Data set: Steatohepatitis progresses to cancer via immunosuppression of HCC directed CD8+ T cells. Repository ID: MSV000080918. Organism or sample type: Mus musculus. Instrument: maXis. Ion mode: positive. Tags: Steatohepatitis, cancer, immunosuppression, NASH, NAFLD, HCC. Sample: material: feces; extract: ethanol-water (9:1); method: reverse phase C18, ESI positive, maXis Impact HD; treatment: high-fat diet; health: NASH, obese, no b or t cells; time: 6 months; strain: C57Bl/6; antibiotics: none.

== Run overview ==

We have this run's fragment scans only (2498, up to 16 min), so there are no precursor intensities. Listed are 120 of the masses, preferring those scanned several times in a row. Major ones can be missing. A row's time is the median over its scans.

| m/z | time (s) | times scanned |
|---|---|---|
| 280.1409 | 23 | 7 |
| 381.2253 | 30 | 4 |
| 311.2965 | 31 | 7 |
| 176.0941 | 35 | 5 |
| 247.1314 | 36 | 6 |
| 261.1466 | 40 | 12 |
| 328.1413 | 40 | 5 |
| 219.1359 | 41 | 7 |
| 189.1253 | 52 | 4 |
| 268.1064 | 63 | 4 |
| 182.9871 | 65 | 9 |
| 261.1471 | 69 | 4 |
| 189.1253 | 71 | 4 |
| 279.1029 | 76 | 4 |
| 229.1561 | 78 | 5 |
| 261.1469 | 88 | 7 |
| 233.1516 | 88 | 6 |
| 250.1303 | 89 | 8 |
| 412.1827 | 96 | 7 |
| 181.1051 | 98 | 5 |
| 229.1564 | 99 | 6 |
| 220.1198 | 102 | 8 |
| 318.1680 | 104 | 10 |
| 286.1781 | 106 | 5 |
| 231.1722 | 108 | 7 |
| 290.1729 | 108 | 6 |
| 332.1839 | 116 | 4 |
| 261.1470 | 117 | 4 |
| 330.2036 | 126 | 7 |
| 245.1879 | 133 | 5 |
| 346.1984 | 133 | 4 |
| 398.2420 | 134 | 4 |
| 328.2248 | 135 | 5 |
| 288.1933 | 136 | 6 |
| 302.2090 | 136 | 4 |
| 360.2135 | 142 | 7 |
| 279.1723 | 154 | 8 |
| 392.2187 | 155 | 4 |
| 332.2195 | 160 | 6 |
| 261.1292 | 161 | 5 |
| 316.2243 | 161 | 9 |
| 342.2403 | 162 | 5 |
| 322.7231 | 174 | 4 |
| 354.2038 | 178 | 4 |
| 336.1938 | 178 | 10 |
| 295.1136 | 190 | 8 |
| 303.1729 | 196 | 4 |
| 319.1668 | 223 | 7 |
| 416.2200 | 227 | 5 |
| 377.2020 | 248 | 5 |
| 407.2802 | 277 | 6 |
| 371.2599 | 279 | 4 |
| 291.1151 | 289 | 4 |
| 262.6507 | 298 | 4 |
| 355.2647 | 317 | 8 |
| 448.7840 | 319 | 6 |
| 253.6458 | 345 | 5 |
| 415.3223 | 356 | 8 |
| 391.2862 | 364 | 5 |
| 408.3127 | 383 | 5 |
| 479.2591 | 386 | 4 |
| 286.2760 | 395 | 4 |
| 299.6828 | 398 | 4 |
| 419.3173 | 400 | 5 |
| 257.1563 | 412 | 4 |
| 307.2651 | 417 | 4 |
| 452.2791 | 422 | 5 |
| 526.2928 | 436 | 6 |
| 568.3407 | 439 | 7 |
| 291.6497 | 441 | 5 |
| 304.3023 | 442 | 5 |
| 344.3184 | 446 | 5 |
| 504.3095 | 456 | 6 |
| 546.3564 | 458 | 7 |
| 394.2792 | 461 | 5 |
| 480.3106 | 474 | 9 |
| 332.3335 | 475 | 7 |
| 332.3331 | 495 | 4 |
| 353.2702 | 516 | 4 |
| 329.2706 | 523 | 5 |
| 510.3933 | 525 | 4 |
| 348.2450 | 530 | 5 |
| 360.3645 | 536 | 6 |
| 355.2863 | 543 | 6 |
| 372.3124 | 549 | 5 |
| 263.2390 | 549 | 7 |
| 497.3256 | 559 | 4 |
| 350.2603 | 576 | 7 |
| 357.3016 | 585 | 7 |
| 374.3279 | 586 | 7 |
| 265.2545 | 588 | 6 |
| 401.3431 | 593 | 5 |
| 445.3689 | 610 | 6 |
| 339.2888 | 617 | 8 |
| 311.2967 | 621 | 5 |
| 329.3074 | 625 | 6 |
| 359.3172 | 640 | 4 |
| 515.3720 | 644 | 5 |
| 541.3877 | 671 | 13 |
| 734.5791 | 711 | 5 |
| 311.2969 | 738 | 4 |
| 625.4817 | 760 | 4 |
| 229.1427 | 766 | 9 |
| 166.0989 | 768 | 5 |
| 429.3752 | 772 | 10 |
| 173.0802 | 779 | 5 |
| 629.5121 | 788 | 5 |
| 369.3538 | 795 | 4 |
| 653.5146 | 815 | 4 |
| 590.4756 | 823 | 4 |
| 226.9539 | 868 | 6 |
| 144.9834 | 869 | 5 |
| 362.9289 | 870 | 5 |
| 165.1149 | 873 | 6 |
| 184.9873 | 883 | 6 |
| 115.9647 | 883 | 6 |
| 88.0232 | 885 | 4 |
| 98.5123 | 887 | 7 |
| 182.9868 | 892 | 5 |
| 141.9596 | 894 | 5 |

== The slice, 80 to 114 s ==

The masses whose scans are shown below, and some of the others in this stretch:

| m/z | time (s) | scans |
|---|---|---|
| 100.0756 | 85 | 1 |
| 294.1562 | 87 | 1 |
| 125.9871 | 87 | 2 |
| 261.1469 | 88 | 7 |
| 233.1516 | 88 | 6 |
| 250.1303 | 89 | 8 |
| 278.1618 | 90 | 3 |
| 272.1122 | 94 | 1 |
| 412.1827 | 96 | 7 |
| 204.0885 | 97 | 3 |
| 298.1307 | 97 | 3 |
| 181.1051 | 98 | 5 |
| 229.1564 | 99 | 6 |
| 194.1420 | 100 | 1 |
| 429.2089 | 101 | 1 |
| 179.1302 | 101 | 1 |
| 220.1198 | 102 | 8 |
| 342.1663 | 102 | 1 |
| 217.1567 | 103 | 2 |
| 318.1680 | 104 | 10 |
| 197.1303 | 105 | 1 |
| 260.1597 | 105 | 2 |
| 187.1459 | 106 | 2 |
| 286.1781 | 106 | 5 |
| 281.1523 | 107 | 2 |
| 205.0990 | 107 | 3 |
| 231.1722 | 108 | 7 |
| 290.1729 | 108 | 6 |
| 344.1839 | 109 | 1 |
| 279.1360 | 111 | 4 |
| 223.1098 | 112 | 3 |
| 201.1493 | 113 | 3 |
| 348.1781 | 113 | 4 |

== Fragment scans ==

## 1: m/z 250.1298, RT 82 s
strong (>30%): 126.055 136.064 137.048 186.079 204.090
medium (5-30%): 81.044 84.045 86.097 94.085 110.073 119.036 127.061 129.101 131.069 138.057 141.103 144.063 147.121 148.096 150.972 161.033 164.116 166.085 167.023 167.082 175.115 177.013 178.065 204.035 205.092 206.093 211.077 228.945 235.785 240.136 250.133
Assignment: [M+H]+ of C10H19NO6; best candidate, uncertain: CCOC1OC(CO)C(O)C(O)C1NC(C)=O. Confidence 0.62.
Structure candidates for C10H19NO6 [M+H]+, most likely first:
CCOC1OC(CO)C(O)C(O)C1NC(C)=O: 0.62
COC1OC(CO)C(O)C(OC)C1NC(C)=O: 0.03
not listed: 0.35
Fragment ions:
250.133 precursor
204.090 C8H14NO5+
166.085 C9H12NO2+
138.057 C7H8NO2+
131.069 C6H11O3+
126.055 C6H8NO2+
119.036 C4H7O4+
86.097 C5H12N+
84.045 C4H6NO+

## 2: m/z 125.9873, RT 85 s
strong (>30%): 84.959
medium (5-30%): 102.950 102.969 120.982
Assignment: Likely inorganic or metal-containing ion. Confidence 0.80.

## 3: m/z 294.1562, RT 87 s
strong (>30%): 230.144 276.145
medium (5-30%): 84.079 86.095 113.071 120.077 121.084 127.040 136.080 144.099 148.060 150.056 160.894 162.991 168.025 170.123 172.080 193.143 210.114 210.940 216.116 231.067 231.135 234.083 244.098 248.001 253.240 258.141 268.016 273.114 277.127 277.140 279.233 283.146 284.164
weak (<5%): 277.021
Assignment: Tentative composition C12H24NO7+. This scan alone may not settle the call. Confidence 0.77.
Fragment ions:
276.145 C12H22NO6+
210.114 C11H16NO3+
193.143 C9H21O4+
150.056 C8H8NO2+
148.060 C5H10NO4+
127.040 C6H7O3+

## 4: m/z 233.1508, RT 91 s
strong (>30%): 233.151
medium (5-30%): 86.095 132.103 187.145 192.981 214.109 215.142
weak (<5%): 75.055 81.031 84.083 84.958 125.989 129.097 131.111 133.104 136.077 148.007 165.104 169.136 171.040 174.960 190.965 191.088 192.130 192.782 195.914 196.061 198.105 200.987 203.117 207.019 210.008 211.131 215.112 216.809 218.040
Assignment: Tentative composition C10H21N2O4+.

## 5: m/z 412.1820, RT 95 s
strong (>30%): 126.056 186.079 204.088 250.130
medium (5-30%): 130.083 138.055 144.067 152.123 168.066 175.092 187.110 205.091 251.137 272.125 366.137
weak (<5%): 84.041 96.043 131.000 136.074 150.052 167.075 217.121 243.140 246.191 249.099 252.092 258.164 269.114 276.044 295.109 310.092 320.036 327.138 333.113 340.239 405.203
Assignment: C16H30NO11+; most likely C16H29NO11 as [M+H]+. No structure assigned. Confidence 0.96.
Structure candidates for C16H29NO11 [M+H]+, most likely first:
CCOC1OC(CO)C(O)C(OC2OC(CO)C(O)C(O)C2O)C1NC(C)=O (in silico): 0.16
CCOC1OC(CO)C(O)C(OC2OC(CO)C(O)C(O)C2NC(C)=O)C1O: 0.03
not listed: 0.81
Fragment ions:
250.130 C10H20NO6+
204.088 C8H14NO5+
168.066 C8H10NO3+
144.067 C6H10NO3+
138.055 C7H8NO2+
126.056 C6H8NO2+

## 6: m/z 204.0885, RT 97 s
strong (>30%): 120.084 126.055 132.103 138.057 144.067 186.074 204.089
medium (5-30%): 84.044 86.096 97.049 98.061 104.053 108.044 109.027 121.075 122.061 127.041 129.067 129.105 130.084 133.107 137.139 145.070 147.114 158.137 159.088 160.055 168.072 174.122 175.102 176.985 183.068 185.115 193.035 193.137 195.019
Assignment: Composition C8H14NO5+; not identified further. Possibly formed in the source. Confidence 0.98.
Fragment ions:
204.089 precursor
144.067 C6H10NO3+
138.057 C7H8NO2+
132.103 C6H14NO2+
127.041 C6H7O3+
126.055 C6H8NO2+
122.061 C7H8NO+
108.044 C6H6NO+
98.061 C5H8NO+
86.096 C5H12N+
84.044 C4H6NO+

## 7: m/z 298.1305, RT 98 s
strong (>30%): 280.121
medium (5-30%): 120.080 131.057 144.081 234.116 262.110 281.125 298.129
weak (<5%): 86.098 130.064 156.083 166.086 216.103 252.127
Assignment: C14H20NO6+; most likely C14H19NO6 as [M+H]+. No structure assigned. Confidence 0.93.
Structure candidates for C14H19NO6 [M+H]+, most likely first:
O=C(O)C(Cc1ccccc1)NCC1(O)OCC(O)C1O: 0.24
O=C(O)C(Cc1ccccc1)NCC(=O)C(O)C(O)CO: 0.19
not listed: 0.57
Fragment ions:
298.129 precursor
280.121 C14H18NO5+
262.110 C14H16NO4+
216.103 C13H14NO2+
156.083 C11H10N+
144.081 C10H10N+
120.080 C8H10N+

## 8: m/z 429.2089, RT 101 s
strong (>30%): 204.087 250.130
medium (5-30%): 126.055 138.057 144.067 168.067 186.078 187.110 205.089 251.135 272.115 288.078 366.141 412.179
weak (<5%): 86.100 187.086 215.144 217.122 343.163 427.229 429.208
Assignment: C16H33N2O11+; most likely C16H29NO11 as [M+NH4]+. No structure assigned. Confidence 0.95. Class: Organooxygen compounds.
Structure candidates for C16H29NO11 [M+NH4]+, most likely first:
CCOC1OC(CO)C(O)C(OC2OC(CO)C(O)C(O)C2O)C1NC(C)=O (in silico): 0.19
not listed: 0.81
Fragment ions:
429.208 precursor
412.179 C16H30NO11+
366.141 C14H24NO10+
250.130 C10H20NO6+
204.087 C8H14NO5+
187.110 C8H15N2O3+
186.078 C8H12NO4+
168.067 C8H10NO3+
144.067 C6H10NO3+
138.057 C7H8NO2+
126.055 C6H8NO2+

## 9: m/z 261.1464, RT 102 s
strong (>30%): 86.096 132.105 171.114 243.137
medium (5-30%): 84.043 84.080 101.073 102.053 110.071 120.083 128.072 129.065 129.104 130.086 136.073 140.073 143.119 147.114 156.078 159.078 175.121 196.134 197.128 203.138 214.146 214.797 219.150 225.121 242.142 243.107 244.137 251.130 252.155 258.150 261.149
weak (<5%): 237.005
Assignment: C11H21N2O5+; most likely C11H20N2O5 as [M+H]+. No structure assigned. Confidence 0.97.
Structure candidates for C11H20N2O5 [M+H]+, most likely first:
Glu-Leu, CC(C)CC(NC(=O)C(N)CCC(=O)O)C(=O)O: 0.08
glutamylisoleucine, CCC(C)C(NC(=O)C(N)CCC(=O)O)C(=O)O: 0.06
not listed: 0.86
Fragment ions:
243.137 C11H19N2O4+
203.138 C9H19N2O3+
197.128 C10H17N2O2+
171.114 C8H15N2O2+
159.078 C6H11N2O3+
147.114 C6H15N2O2+
143.119 C7H15N2O+
130.086 C6H12NO2+
129.104 C6H13N2O+
128.072 C6H10NO2+
120.083 C8H10N+
101.073 C4H9N2O+
86.096 C5H12N+
84.080 C5H10N+
84.043 C4H6NO+

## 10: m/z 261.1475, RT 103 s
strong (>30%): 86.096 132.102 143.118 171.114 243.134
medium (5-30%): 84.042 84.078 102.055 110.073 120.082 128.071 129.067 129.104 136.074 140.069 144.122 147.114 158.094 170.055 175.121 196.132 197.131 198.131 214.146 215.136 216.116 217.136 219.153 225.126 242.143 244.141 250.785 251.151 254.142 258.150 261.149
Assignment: C11H21N2O5+; most likely C11H20N2O5 as [M+H]+. No structure assigned. Confidence 0.97.
Structure candidates for C11H20N2O5 [M+H]+, most likely first:
Glu-Leu, CC(C)CC(NC(=O)C(N)CCC(=O)O)C(=O)O: 0.08
glutamylisoleucine, CCC(C)C(NC(=O)C(N)CCC(=O)O)C(=O)O: 0.06
not listed: 0.86
Fragment ions:
243.134 C11H19N2O4+
225.126 C11H17N2O3+
197.131 C10H17N2O2+
171.114 C8H15N2O2+
147.114 C6H15N2O2+
143.118 C7H15N2O+
132.102 C6H14NO2+
129.104 C6H13N2O+
129.067 C5H9N2O2+
128.071 C6H10NO2+
120.082 C8H10N+
102.055 C4H8NO2+
86.096 C5H12N+

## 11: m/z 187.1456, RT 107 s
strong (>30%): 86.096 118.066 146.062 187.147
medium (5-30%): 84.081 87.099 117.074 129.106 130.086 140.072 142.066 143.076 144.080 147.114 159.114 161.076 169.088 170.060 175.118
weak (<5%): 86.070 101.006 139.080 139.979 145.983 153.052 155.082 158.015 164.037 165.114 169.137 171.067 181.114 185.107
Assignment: C9H19N2O2+; most likely C9H18N2O2 as [M+H]+. No structure assigned.

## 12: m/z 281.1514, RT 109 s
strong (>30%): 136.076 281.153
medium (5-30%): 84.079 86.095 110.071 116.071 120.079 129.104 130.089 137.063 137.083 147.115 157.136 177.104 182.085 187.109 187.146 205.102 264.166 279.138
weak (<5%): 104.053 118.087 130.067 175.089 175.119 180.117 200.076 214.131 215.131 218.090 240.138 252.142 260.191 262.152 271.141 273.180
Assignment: Likely Tyrosyl-Valine, CC(C)C(NC(=O)C(N)Cc1ccc(O)cc1)C(=O)O or a close isomer (C14H20N2O4, [M+H]+). Confidence 0.77. Class: Carboxylic acids and derivatives.
Fragment ions:
281.153 precursor
187.109 C8H15N2O3+
177.104 C10H13N2O+
175.089 C10H11N2O+
157.136 C8H17N2O+
137.083 C5H13O4+
136.076 C8H10NO+
129.104 C6H13N2O+
118.087 C5H12NO2+
116.071 C5H10NO2+

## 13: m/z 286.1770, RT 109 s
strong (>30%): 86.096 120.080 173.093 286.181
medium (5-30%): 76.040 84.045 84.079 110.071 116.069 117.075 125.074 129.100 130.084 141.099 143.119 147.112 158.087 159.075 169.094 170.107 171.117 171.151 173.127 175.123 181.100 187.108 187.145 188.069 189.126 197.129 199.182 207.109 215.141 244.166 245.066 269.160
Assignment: Neutral losses: C2H2O to 244.166. Small ions: 171.151 C9H19N2O+, 147.112 C6H15N2O2+, 86.096 C5H12N+, 76.040 C2H6NO2+. Candidate ion formulas, none certain: C13H24N3O4+, score 0.21. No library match.

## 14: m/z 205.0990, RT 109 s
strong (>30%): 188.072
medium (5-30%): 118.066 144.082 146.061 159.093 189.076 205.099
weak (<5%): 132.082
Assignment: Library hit: Tryptophan; C11H12N2O2; [M+H]+; NC(Cc1c[nH]c2ccccc12)C(=O)O. The spectrum does not separate it from O=C(O)CNCc1c[nH]c2ccccc12.
Fragment ions:
205.099 precursor
188.072 C11H10NO2+
159.093 C10H11N2+
146.061 C9H8NO+
144.082 C10H10N+
132.082 C9H10N+
118.066 C8H8N+

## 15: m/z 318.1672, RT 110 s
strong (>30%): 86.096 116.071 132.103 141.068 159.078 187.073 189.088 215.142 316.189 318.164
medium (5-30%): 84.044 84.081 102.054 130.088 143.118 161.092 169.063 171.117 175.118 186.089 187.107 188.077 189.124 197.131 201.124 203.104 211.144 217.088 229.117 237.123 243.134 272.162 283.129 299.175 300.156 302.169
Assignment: C13H24N3O6+; most likely C13H23N3O6 as [M+H]+. No structure assigned. Confidence 0.97.
Fragment ions:
318.164 precursor
300.156 C13H22N3O5+
283.129 C13H19N2O5+
272.162 C12H22N3O4+
243.134 C11H19N2O4+
237.123 C12H17N2O3+
229.117 C10H17N2O4+
215.142 C10H19N2O3+
211.144 C11H19N2O2+
203.104 C8H15N2O4+
201.124 C9H17N2O3+
197.131 C10H17N2O2+
189.124 C8H17N2O3+
189.088 C7H13N2O4+
187.107 C8H15N2O3+
187.073 C7H11N2O4+
186.089 C7H12N3O3+
169.063 C7H9N2O3+
161.092 C6H13N2O3+
159.078 C6H11N2O3+
143.118 C7H15N2O+
141.068 C6H9N2O2+
132.103 C6H14NO2+
130.088 C6H12NO2+
116.071 C5H10NO2+
102.054 C4H8NO2+
86.096 C5H12N+
84.081 C5H10N+
84.044 C4H6NO+

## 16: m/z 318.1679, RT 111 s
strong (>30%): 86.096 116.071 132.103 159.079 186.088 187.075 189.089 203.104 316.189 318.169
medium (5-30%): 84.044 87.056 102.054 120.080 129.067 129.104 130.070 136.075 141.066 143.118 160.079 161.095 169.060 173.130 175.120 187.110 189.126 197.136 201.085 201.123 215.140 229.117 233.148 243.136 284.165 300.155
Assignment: C13H24N3O6+; most likely C13H23N3O6 as [M+H]+. No structure assigned. Confidence 0.97.
Fragment ions:
318.169 precursor
300.155 C13H22N3O5+
243.136 C11H19N2O4+
229.117 C10H17N2O4+
215.140 C10H19N2O3+
203.104 C8H15N2O4+
201.123 C9H17N2O3+
189.126 C8H17N2O3+
189.089 C7H13N2O4+
187.110 C8H15N2O3+
186.088 C7H12N3O3+
173.130 C8H17N2O2+
169.060 C7H9N2O3+
159.079 C6H11N2O3+
143.118 C7H15N2O+
141.066 C6H9N2O2+
136.075 C8H10NO+
132.103 C6H14NO2+
129.104 C6H13N2O+
129.067 C5H9N2O2+
116.071 C5H10NO2+
102.054 C4H8NO2+
87.056 C3H7N2O+
86.096 C5H12N+
84.044 C4H6NO+

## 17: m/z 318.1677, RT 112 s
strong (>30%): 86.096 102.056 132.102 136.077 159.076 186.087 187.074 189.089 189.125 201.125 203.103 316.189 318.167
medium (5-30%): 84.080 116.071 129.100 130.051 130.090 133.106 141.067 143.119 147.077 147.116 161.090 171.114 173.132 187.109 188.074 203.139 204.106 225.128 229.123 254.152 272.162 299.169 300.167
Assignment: C13H24N3O6+; most likely C13H23N3O6 as [M+H]+. No structure assigned. Confidence 0.95.
Fragment ions:
318.167 precursor
272.162 C12H22N3O4+
254.152 C12H20N3O3+
203.139 C9H19N2O3+
203.103 C8H15N2O4+
201.125 C9H17N2O3+
189.125 C8H17N2O3+
189.089 C7H13N2O4+
187.109 C8H15N2O3+
187.074 C7H11N2O4+
186.087 C7H12N3O3+
171.114 C8H15N2O2+
159.076 C6H11N2O3+
147.077 C5H11N2O3+
143.119 C7H15N2O+
141.067 C6H9N2O2+
136.077 C8H10NO+
132.102 C6H14NO2+
130.051 C5H8NO3+
116.071 C5H10NO2+
102.056 C4H8NO2+
86.096 C5H12N+
84.080 C5H10N+

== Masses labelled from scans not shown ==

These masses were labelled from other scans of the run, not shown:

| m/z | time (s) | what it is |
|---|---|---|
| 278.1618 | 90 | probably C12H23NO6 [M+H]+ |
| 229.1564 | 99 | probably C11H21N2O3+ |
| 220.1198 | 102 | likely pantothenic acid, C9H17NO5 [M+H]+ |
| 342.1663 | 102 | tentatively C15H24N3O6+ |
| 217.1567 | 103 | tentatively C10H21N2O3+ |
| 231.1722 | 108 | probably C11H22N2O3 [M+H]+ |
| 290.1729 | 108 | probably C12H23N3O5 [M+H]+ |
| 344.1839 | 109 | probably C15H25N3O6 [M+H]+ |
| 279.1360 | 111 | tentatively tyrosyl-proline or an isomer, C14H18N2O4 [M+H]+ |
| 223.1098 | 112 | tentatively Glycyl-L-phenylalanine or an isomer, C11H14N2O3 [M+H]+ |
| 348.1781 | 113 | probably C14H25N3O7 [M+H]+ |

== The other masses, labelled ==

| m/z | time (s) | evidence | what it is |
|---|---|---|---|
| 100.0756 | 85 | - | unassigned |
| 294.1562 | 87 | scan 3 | tentatively C12H24NO7+ |
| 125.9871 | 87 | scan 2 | probably an inorganic or metal-containing ion |
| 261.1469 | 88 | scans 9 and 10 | probably C11H20N2O5 [M+H]+ |
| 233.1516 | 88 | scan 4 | tentatively C10H21N2O4+ |
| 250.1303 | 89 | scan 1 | tentatively CCOC1OC(CO)C(O)C(O)C1NC(C)=O, C10H19NO6 [M+H]+ |
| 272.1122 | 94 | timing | probably [M+Na]+ of the molecule that gives 250.1303 (tentatively CCOC1OC(CO)C(O)C(O)C1NC(C)=O) |
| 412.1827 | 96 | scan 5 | probably C16H29NO11 [M+H]+ |
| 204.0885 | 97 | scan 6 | C8H14NO5+ |
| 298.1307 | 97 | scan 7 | probably C14H19NO6 [M+H]+ |
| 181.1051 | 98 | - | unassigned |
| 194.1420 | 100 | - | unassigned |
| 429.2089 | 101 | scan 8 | probably C16H29NO11 [M+NH4]+ |
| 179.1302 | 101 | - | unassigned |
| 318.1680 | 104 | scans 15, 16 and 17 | probably C13H23N3O6 [M+H]+ |
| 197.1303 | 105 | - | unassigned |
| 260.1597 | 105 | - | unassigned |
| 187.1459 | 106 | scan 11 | probably C9H18N2O2 [M+H]+ |
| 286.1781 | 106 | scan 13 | unassigned |
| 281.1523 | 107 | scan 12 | likely Tyrosyl-Valine or an isomer, C14H20N2O4 [M+H]+ |
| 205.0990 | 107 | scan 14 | putatively Tryptophan or an isomer, C11H12N2O2 [M+H]+ |
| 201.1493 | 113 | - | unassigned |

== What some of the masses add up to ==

- At 89 s, 2 masses probably come from one molecule, tentatively CCOC1OC(CO)C(O)C(O)C1NC(C)=O (C10H19NO6): 250.1303 [M+H]+ and 272.1122 [M+Na]+.